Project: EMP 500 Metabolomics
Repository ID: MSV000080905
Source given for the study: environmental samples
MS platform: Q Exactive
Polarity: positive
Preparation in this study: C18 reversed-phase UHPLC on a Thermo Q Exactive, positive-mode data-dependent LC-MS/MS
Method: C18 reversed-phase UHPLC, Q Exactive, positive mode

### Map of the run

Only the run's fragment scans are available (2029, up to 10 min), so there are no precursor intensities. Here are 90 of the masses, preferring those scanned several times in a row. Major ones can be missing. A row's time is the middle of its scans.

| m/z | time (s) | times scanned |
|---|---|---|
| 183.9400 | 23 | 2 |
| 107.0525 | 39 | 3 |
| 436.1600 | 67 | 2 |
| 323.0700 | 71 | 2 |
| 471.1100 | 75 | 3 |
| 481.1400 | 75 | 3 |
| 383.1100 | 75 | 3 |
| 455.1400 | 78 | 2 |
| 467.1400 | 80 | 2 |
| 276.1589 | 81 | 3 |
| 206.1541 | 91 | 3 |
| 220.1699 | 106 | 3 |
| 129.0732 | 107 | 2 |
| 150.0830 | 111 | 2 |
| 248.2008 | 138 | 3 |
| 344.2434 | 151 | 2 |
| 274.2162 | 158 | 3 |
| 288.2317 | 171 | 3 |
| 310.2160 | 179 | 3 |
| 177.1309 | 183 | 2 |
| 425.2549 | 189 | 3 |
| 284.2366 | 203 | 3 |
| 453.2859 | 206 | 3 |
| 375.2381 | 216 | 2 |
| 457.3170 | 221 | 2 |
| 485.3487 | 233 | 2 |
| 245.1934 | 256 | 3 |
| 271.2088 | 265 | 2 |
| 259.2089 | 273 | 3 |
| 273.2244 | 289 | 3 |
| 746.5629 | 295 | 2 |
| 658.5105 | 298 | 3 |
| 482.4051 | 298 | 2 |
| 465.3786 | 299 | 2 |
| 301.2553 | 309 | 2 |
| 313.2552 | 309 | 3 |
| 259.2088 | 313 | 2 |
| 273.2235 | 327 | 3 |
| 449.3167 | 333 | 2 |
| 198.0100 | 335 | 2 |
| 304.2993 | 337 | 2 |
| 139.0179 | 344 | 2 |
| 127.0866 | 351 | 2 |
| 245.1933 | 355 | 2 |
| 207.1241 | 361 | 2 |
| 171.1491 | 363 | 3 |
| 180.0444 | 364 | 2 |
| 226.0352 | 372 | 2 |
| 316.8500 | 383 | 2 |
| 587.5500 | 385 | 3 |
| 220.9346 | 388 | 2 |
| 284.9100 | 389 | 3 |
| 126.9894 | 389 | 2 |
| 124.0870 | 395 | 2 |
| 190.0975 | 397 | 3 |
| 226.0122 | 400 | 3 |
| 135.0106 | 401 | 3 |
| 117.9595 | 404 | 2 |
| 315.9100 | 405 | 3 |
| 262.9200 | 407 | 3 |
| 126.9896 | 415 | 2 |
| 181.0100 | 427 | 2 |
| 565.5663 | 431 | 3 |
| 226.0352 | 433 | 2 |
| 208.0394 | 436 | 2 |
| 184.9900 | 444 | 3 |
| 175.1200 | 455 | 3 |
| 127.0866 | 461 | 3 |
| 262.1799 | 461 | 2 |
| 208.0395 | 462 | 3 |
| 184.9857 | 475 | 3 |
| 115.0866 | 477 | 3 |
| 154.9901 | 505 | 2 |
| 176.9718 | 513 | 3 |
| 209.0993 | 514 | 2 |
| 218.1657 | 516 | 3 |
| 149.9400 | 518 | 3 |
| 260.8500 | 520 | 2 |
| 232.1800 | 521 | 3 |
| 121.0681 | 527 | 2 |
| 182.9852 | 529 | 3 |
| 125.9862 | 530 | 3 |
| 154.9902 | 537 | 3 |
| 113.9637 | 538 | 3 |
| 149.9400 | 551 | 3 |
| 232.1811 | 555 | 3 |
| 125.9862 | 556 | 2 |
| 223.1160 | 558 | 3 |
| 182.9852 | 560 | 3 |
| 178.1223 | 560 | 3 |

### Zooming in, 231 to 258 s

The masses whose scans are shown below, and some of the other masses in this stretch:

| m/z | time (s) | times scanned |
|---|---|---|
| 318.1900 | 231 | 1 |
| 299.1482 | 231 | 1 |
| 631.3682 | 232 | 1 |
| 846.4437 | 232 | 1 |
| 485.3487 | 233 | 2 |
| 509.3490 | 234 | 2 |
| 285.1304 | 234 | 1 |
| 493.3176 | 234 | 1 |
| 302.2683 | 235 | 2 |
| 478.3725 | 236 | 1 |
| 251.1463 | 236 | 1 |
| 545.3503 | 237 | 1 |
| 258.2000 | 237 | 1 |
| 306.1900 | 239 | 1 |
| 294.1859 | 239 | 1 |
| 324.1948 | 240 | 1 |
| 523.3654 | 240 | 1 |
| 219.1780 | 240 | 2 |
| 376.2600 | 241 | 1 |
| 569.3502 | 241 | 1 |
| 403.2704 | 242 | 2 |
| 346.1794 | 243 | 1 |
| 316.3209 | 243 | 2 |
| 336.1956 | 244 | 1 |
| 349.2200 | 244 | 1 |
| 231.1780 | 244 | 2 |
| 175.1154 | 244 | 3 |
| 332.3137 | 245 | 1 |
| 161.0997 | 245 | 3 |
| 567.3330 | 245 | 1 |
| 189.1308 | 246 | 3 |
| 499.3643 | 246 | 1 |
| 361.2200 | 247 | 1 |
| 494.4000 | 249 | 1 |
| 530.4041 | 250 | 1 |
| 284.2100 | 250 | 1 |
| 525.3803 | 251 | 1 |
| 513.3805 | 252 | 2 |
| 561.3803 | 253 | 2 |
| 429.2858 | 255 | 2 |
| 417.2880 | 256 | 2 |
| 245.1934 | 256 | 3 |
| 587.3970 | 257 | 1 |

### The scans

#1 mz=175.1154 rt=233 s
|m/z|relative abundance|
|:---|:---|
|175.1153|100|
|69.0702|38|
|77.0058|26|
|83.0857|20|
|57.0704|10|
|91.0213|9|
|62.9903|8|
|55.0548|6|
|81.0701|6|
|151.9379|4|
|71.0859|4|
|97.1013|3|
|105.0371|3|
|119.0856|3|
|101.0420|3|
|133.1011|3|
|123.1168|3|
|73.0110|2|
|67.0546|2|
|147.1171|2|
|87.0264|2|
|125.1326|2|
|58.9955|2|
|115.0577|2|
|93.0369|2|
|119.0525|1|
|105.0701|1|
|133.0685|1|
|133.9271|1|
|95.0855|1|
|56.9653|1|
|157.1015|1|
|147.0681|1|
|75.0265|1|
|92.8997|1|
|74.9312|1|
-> Likely formula C9H18OS ([M+H]+, ion C9H19OS+).
Fragment ions:
  55.0548 = C4H7+
  57.0704 = C4H9+
  58.9955 = C2H3S+
  62.9903 = CH3OS+
  67.0546 = C5H7+
  69.0702 = C5H9+
  71.0859 = C5H11+
  73.0110 = C3H5S+
  77.0058 = C2H5OS+
  81.0701 = C6H9+
  83.0857 = C6H11+
  87.0264 = C4H7S+
  91.0213 = C3H7OS+
  97.1013 = C7H13+
  101.0420 = C5H9S+
  105.0371 = C4H9OS+
  115.0577 = C6H11S+
  123.1168 = C9H15+
  125.1326 = C9H17+
  175.1153 = precursor

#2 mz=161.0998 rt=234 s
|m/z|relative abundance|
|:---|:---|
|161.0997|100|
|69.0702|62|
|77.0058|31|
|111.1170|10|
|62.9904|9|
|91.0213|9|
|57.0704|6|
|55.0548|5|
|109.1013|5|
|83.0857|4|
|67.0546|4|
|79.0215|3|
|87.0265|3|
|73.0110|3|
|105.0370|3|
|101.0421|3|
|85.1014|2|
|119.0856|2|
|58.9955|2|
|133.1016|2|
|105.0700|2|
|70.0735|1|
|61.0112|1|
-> Likely formula C8H16OS ([M+H]+, ion C8H17OS+).
Possible structures for C8H16OS [M+H]+ (probability):
  1-sulfinyloctane, CCCCCCCC=S=O (0.22)
  3-butyl-1-oxido-2,3,4,5-tetrahydrothiophen-1-ium, CCCCC1CC[S+]([O-])C1 (0.04)
  2,4,6-trimethylthiane 1-oxide, CC1CC(C)S(=O)C(C)C1 (0.04)
  not listed (0.70)
Fragment ions:
  55.0548 = C4H7+
  57.0704 = C4H9+
  62.9904 = CH3OS+
  67.0546 = C5H7+
  69.0702 = C5H9+
  73.0110 = C3H5S+
  77.0058 = C2H5OS+
  79.0215 = C2H7OS+
  83.0857 = C6H11+
  87.0265 = C4H7S+
  91.0213 = C3H7OS+
  101.0421 = C5H9S+
  105.0370 = C4H9OS+
  109.1013 = C8H13+
  111.1170 = C8H15+
  161.0997 = precursor

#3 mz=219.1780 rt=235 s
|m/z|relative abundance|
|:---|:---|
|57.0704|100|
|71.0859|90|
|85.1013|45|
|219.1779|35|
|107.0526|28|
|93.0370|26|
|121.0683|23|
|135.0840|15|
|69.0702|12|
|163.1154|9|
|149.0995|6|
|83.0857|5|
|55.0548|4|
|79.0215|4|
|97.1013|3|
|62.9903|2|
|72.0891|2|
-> Likely formula C12H26OS ([M+H]+, ion C12H27OS+).
Fragment ions:
  55.0548 = C4H7+
  57.0704 = C4H9+
  69.0702 = C5H9+
  71.0859 = C5H11+
  79.0215 = C2H7OS+
  83.0857 = C6H11+
  85.1013 = C6H13+
  93.0370 = C3H9OS+
  107.0526 = C4H11OS+
  121.0683 = C5H13OS+
  135.0840 = C6H15OS+
  149.0995 = C7H17OS+
  163.1154 = C8H19OS+
  219.1779 = precursor

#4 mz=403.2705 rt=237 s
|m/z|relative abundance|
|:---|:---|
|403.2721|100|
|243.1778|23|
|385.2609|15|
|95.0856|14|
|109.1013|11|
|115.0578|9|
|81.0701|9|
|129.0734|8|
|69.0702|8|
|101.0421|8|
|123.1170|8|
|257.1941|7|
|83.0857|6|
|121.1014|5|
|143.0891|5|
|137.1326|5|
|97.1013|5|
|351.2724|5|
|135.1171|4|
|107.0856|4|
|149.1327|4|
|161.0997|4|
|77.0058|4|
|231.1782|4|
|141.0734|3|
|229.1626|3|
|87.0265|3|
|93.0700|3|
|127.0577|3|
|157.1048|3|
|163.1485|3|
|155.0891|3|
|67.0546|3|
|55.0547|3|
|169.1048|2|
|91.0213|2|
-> Losses from the precursor: H2O to 385.2609. By mass alone: 163.1485 C12H19+, 149.1327 C11H17+, 137.1326 C10H17+, 135.1171 C10H15+, 123.1170 C9H15+, 121.1014 C9H13+, 109.1013 C8H13+, 107.0856 C8H11+, 97.1013 C7H13+, 95.0856 C7H11+, 93.0700 C7H9+, 83.0857 C6H11+, 81.0701 C6H9+, 69.0702 C5H9+, 67.0546 C5H7+, 55.0547 C4H7+.

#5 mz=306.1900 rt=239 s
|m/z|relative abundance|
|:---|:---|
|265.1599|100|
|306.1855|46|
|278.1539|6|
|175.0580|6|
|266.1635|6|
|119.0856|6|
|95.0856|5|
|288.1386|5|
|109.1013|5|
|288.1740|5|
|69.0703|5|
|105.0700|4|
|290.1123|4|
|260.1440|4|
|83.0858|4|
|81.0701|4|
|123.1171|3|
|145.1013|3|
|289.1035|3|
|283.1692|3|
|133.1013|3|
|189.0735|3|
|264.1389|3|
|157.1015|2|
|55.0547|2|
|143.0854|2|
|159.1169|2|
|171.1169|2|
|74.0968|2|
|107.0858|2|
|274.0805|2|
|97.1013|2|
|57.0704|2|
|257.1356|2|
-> By mass alone: 119.0856 C9H11+, 109.1013 C8H13+, 95.0856 C7H11+.

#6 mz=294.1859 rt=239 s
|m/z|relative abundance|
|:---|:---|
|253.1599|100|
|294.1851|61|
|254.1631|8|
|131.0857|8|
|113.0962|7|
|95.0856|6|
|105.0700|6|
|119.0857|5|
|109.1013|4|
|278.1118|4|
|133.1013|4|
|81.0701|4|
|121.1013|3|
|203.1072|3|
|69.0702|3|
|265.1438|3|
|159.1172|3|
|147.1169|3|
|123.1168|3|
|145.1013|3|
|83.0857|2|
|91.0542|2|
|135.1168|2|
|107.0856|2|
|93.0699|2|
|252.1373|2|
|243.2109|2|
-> Ion formula probably C20H24NO+.
Fragment ions:
  95.0856 = C7H11+
  105.0700 = C8H9+
  109.1013 = C8H13+
  113.0962 = C7H13O+
  119.0857 = C9H11+
  131.0857 = C10H11+
  253.1599 = C18H21O+
  294.1851 = precursor

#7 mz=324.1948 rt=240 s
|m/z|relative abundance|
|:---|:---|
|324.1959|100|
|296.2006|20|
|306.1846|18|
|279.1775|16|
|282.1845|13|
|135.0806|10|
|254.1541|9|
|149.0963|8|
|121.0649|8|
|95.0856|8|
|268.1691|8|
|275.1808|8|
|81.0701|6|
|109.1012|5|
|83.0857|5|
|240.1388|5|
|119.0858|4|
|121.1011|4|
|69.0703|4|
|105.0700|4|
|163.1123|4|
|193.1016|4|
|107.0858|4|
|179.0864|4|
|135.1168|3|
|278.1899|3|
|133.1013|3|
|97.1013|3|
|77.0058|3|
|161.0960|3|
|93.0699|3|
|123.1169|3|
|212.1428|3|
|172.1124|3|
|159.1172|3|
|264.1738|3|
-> Ion formula probably C21H26NO2+.
Fragment ions:
  69.0703 = C5H9+
  81.0701 = C6H9+
  83.0857 = C6H11+
  93.0699 = C7H9+
  95.0856 = C7H11+
  97.1013 = C7H13+
  105.0700 = C8H9+
  107.0858 = C8H11+
  109.1012 = C8H13+
  119.0858 = C9H11+
  121.0649 = C8H9O+
  121.1011 = C9H13+
  123.1169 = C9H15+
  133.1013 = C10H13+
  135.0806 = C9H11O+
  135.1168 = C10H15+
  149.0963 = C10H13O+
  159.1172 = C12H15+
  161.0960 = C11H13O+
  163.1123 = C11H15O+
  172.1124 = C12H14N+
  179.0864 = C14H11+
  193.1016 = C15H13+
  212.1428 = C15H18N+
  240.1388 = C16H18NO+
  254.1541 = C17H20NO+
  264.1738 = C19H22N+
  268.1691 = C18H22NO+
  278.1899 = C20H24N+
  282.1845 = C19H24NO+
  296.2006 = C20H26NO+
  306.1846 = C21H24NO+
  324.1959 = precursor

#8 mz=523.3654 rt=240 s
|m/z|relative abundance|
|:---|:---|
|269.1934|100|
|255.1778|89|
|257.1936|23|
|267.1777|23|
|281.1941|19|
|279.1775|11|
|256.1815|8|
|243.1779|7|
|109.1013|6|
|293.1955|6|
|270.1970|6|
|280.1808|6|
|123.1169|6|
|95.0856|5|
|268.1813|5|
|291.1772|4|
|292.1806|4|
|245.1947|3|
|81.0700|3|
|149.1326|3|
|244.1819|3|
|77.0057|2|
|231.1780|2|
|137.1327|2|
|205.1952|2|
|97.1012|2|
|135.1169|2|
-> By mass alone: 123.1169 C9H15+, 109.1013 C8H13+, 95.0856 C7H11+.

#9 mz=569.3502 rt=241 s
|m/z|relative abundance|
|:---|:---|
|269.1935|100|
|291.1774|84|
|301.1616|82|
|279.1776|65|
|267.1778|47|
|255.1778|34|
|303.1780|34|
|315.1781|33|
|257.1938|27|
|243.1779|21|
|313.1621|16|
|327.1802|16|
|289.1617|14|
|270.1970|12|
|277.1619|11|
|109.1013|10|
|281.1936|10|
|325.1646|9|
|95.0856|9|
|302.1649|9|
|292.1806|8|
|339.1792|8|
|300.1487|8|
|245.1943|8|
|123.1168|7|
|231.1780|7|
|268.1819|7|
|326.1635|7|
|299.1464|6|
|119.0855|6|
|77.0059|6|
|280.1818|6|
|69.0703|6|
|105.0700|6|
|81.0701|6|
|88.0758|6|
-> By mass alone: 123.1168 C9H15+, 119.0855 C9H11+, 109.1013 C8H13+, 105.0700 C8H9+, 95.0856 C7H11+, 88.0758 C4H10NO+, 81.0701 C6H9+, 69.0703 C5H9+.

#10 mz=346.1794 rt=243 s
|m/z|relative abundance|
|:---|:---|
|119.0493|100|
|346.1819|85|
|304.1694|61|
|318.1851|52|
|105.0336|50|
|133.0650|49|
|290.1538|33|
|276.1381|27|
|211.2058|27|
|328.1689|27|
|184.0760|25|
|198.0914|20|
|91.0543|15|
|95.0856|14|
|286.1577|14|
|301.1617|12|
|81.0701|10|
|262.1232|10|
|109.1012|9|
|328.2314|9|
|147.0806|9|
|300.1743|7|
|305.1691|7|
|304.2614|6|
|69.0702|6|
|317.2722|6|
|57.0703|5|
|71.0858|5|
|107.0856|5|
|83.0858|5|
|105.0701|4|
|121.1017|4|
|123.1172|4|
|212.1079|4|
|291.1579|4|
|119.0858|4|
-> The ion is C23H24NO2+.
Fragment ions:
  57.0703 = C4H9+
  69.0702 = C5H9+
  71.0858 = C5H11+
  81.0701 = C6H9+
  83.0858 = C6H11+
  91.0543 = C7H7+
  95.0856 = C7H11+
  105.0336 = C7H5O+
  105.0701 = C8H9+
  107.0856 = C8H11+
  109.1012 = C8H13+
  119.0493 = C8H7O+
  119.0858 = C9H11+
  121.1017 = C9H13+
  123.1172 = C9H15+
  133.0650 = C9H9O+
  147.0806 = C10H11O+
  184.0760 = C12H10NO+
  198.0914 = C13H12NO+
  212.1079 = C14H14NO+
  262.1232 = C18H16NO+
  276.1381 = C19H18NO+
  286.1577 = C21H20N+
  290.1538 = C20H20NO+
  300.1743 = C22H22N+
  304.1694 = C21H22NO+
  318.1851 = C22H24NO+
  328.1689 = C23H22NO+
  346.1819 = precursor

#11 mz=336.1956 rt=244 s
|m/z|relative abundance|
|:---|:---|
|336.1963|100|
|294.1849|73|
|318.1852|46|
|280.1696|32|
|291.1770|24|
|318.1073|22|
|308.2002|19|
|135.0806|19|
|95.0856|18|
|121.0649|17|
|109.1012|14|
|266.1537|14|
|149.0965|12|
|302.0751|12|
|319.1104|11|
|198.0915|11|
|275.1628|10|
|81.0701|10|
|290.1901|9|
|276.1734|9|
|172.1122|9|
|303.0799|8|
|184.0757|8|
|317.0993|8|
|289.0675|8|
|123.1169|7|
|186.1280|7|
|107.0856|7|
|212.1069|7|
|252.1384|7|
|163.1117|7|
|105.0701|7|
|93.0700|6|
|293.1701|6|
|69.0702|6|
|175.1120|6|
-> Ion formula probably C22H26NO2+.
Fragment ions:
  69.0702 = C5H9+
  81.0701 = C6H9+
  93.0700 = C7H9+
  95.0856 = C7H11+
  105.0701 = C8H9+
  107.0856 = C8H11+
  109.1012 = C8H13+
  121.0649 = C8H9O+
  123.1169 = C9H15+
  135.0806 = C9H11O+
  149.0965 = C10H13O+
  163.1117 = C11H15O+
  172.1122 = C12H14N+
  175.1120 = C12H15O+
  184.0757 = C12H10NO+
  186.1280 = C13H16N+
  198.0915 = C13H12NO+
  212.1069 = C14H14NO+
  252.1384 = C17H18NO+
  266.1537 = C18H20NO+
  276.1734 = C20H22N+
  280.1696 = C19H22NO+
  290.1901 = C21H24N+
  294.1849 = C20H24NO+
  308.2002 = C21H26NO+
  318.1852 = C22H24NO+
  336.1963 = precursor

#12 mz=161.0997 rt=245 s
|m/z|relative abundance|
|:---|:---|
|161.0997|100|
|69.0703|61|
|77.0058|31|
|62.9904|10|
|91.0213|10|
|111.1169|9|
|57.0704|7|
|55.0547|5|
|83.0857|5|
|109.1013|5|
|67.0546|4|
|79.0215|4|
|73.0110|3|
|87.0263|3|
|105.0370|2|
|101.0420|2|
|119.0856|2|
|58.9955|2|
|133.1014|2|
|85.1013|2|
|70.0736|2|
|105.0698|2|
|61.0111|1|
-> Likely formula C8H16OS ([M+H]+, ion C8H17OS+).
Possible structures for C8H16OS [M+H]+ (probability):
  1-sulfinyloctane, CCCCCCCC=S=O (0.22)
  3-butyl-1-oxido-2,3,4,5-tetrahydrothiophen-1-ium, CCCCC1CC[S+]([O-])C1 (0.04)
  2,4,6-trimethylthiane 1-oxide, CC1CC(C)S(=O)C(C)C1 (0.04)
  not listed (0.70)
Fragment ions:
  55.0547 = C4H7+
  57.0704 = C4H9+
  62.9904 = CH3OS+
  67.0546 = C5H7+
  69.0703 = C5H9+
  73.0110 = C3H5S+
  77.0058 = C2H5OS+
  79.0215 = C2H7OS+
  83.0857 = C6H11+
  87.0263 = C4H7S+
  91.0213 = C3H7OS+
  109.1013 = C8H13+
  111.1169 = C8H15+
  161.0997 = precursor

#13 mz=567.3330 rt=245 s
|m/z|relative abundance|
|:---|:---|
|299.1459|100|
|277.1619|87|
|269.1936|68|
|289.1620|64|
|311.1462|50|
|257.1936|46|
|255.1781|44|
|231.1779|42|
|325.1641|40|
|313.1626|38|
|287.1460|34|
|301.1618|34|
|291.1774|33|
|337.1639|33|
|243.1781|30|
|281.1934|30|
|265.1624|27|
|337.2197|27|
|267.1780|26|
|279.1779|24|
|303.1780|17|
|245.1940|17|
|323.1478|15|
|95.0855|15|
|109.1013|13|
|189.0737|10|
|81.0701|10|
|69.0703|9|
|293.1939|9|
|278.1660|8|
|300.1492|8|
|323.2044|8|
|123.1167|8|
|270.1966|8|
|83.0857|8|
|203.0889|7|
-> By mass alone: 123.1167 C9H15+, 109.1013 C8H13+, 95.0855 C7H11+, 83.0857 C6H11+, 81.0701 C6H9+, 69.0703 C5H9+. Tentative formulas, best first: C31H51O7S+, score 0.13.

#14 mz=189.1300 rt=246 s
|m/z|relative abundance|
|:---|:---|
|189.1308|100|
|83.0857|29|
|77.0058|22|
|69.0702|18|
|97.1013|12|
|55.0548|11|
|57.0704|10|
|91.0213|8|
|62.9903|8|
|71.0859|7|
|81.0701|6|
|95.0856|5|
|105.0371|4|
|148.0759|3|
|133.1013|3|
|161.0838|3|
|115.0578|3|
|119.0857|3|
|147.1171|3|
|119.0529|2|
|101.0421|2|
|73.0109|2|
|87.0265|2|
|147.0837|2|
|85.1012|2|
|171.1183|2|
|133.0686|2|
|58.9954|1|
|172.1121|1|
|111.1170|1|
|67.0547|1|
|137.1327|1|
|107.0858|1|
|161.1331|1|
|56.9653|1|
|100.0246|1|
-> Likely formula C10H20OS ([M+H]+, ion C10H21OS+).
Fragment ions:
  55.0548 = C4H7+
  57.0704 = C4H9+
  58.9954 = C2H3S+
  62.9903 = CH3OS+
  67.0547 = C5H7+
  69.0702 = C5H9+
  71.0859 = C5H11+
  73.0109 = C3H5S+
  77.0058 = C2H5OS+
  81.0701 = C6H9+
  83.0857 = C6H11+
  85.1012 = C6H13+
  87.0265 = C4H7S+
  91.0213 = C3H7OS+
  95.0856 = C7H11+
  97.1013 = C7H13+
  101.0421 = C5H9S+
  105.0371 = C4H9OS+
  107.0858 = C8H11+
  111.1170 = C8H15+
  115.0578 = C6H11S+
  119.0529 = C5H11OS+
  133.0686 = C6H13OS+
  137.1327 = C10H17+
  147.0837 = C7H15OS+
  189.1308 = precursor

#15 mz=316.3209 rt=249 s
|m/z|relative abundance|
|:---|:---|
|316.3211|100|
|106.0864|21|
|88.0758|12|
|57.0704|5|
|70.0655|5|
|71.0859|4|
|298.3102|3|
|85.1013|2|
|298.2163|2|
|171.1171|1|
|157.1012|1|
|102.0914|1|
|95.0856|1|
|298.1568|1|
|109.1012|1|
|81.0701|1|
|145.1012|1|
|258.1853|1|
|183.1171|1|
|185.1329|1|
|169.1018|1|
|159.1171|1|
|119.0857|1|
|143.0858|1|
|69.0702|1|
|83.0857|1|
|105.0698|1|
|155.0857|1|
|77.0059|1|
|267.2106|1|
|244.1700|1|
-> Level 3: related to the [M+H]+ ion of 2,2'-(Tetradecylimino)diethanol, CCCCCCCCCCCCCCN(CCO)CCO, with +CH2 (+14.0157 Da). (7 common, 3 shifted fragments) Ion C19H42NO2+, neutral C19H41NO2. The formula is firmer than the structure.
Fragment ions:
  57.0704 = C4H9+
  69.0702 = C5H9+
  70.0655 = C4H8N+
  71.0859 = C5H11+
  83.0857 = C6H11+
  85.1013 = C6H13+
  88.0758 = C4H10NO+
  102.0914 = C5H12NO+
  106.0864 = C4H12NO2+
  298.3102 = C19H40NO+
  316.3211 = precursor

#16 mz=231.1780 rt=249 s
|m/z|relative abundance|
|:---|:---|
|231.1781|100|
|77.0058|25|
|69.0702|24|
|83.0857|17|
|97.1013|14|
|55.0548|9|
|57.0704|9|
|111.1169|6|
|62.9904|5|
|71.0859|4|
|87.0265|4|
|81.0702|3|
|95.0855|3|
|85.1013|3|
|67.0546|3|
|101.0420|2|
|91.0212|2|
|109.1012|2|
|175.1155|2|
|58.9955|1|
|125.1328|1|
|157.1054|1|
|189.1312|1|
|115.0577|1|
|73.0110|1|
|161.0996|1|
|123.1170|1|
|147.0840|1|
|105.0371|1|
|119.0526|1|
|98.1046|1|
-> Likely formula C13H26OS ([M+H]+, ion C13H27OS+).
Possible structures for C13H26OS [M+H]+ (probability):
  1-sulfinyltridecane, CCCCCCCCCCCCC=S=O (0.11)
  not listed (0.89)
Fragment ions:
  55.0548 = C4H7+
  57.0704 = C4H9+
  58.9955 = C2H3S+
  62.9904 = CH3OS+
  67.0546 = C5H7+
  69.0702 = C5H9+
  71.0859 = C5H11+
  77.0058 = C2H5OS+
  81.0702 = C6H9+
  83.0857 = C6H11+
  85.1013 = C6H13+
  87.0265 = C4H7S+
  91.0212 = C3H7OS+
  95.0855 = C7H11+
  97.1013 = C7H13+
  101.0420 = C5H9S+
  109.1012 = C8H13+
  111.1169 = C8H15+
  125.1328 = C9H17+
  157.1054 = C9H17S+
  175.1155 = C9H19OS+
  231.1781 = precursor

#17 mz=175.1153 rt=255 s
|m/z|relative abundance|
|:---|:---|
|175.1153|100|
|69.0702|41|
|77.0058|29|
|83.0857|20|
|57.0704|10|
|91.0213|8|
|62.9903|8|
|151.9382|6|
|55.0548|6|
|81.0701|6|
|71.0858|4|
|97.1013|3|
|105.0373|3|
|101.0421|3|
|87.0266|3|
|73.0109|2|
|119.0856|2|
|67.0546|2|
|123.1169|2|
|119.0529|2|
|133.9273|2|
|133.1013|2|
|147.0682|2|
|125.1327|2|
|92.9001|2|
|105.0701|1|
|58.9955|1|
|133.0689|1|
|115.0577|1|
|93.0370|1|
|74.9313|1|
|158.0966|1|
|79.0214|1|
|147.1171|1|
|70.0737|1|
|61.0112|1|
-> Likely formula C9H18OS ([M+H]+, ion C9H19OS+).
Fragment ions:
  55.0548 = C4H7+
  57.0704 = C4H9+
  62.9903 = CH3OS+
  67.0546 = C5H7+
  69.0702 = C5H9+
  71.0858 = C5H11+
  73.0109 = C3H5S+
  77.0058 = C2H5OS+
  81.0701 = C6H9+
  83.0857 = C6H11+
  87.0266 = C4H7S+
  91.0213 = C3H7OS+
  97.1013 = C7H13+
  101.0421 = C5H9S+
  105.0373 = C4H9OS+
  119.0529 = C5H11OS+
  123.1169 = C9H15+
  175.1153 = precursor

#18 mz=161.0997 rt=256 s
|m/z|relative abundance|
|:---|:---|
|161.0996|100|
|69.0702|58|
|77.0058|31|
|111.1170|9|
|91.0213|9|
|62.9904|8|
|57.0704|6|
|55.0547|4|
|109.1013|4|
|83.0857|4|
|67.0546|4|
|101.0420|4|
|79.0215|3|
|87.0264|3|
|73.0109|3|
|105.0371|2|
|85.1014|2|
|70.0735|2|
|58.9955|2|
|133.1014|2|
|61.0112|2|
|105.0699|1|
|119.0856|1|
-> Likely formula C8H16OS ([M+H]+, ion C8H17OS+).
Possible structures for C8H16OS [M+H]+ (probability):
  1-sulfinyloctane, CCCCCCCC=S=O (0.22)
  3-butyl-1-oxido-2,3,4,5-tetrahydrothiophen-1-ium, CCCCC1CC[S+]([O-])C1 (0.04)
  2,4,6-trimethylthiane 1-oxide, CC1CC(C)S(=O)C(C)C1 (0.04)
  not listed (0.70)
Fragment ions:
  55.0547 = C4H7+
  57.0704 = C4H9+
  62.9904 = CH3OS+
  67.0546 = C5H7+
  69.0702 = C5H9+
  73.0109 = C3H5S+
  77.0058 = C2H5OS+
  79.0215 = C2H7OS+
  83.0857 = C6H11+
  87.0264 = C4H7S+
  91.0213 = C3H7OS+
  101.0420 = C5H9S+
  105.0371 = C4H9OS+
  109.1013 = C8H13+
  111.1170 = C8H15+
  161.0996 = precursor

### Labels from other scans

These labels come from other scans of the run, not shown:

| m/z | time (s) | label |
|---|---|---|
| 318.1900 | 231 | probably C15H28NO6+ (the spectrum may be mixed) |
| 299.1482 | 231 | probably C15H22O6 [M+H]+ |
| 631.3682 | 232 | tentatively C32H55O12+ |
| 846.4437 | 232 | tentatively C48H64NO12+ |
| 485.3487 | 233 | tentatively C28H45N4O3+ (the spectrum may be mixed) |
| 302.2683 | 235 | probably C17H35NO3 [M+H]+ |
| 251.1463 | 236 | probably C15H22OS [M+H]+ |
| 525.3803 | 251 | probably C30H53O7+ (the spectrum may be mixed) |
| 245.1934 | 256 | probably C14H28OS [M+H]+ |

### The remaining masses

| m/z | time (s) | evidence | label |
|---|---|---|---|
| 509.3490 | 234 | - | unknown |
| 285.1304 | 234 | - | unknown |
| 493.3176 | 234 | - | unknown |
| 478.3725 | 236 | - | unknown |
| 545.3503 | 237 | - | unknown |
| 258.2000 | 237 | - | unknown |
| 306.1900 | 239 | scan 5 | unknown |
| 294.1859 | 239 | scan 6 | tentatively C20H24NO+ |
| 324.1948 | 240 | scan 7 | tentatively C21H26NO2+ |
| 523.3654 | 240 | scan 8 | unknown |
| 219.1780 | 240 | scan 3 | probably C12H26OS [M+H]+ |
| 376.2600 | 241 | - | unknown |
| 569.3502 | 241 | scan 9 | unknown |
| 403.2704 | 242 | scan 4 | unknown |
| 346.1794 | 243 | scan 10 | C23H24NO2+ |
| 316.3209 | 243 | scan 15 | probably C19H41NO2 [M+H]+ |
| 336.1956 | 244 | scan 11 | tentatively C22H26NO2+ |
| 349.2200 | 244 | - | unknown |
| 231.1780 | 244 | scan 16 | probably C13H26OS [M+H]+ |
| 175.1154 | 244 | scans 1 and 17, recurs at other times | probably C9H18OS [M+H]+ (perhaps background, or a peak's tail) |
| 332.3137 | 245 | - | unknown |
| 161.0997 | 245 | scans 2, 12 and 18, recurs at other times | probably C8H16OS [M+H]+ (perhaps background, or a peak's tail) |
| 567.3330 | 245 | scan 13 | unknown |
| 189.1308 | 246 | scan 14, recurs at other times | probably C10H20OS [M+H]+ (perhaps background, or a peak's tail) |
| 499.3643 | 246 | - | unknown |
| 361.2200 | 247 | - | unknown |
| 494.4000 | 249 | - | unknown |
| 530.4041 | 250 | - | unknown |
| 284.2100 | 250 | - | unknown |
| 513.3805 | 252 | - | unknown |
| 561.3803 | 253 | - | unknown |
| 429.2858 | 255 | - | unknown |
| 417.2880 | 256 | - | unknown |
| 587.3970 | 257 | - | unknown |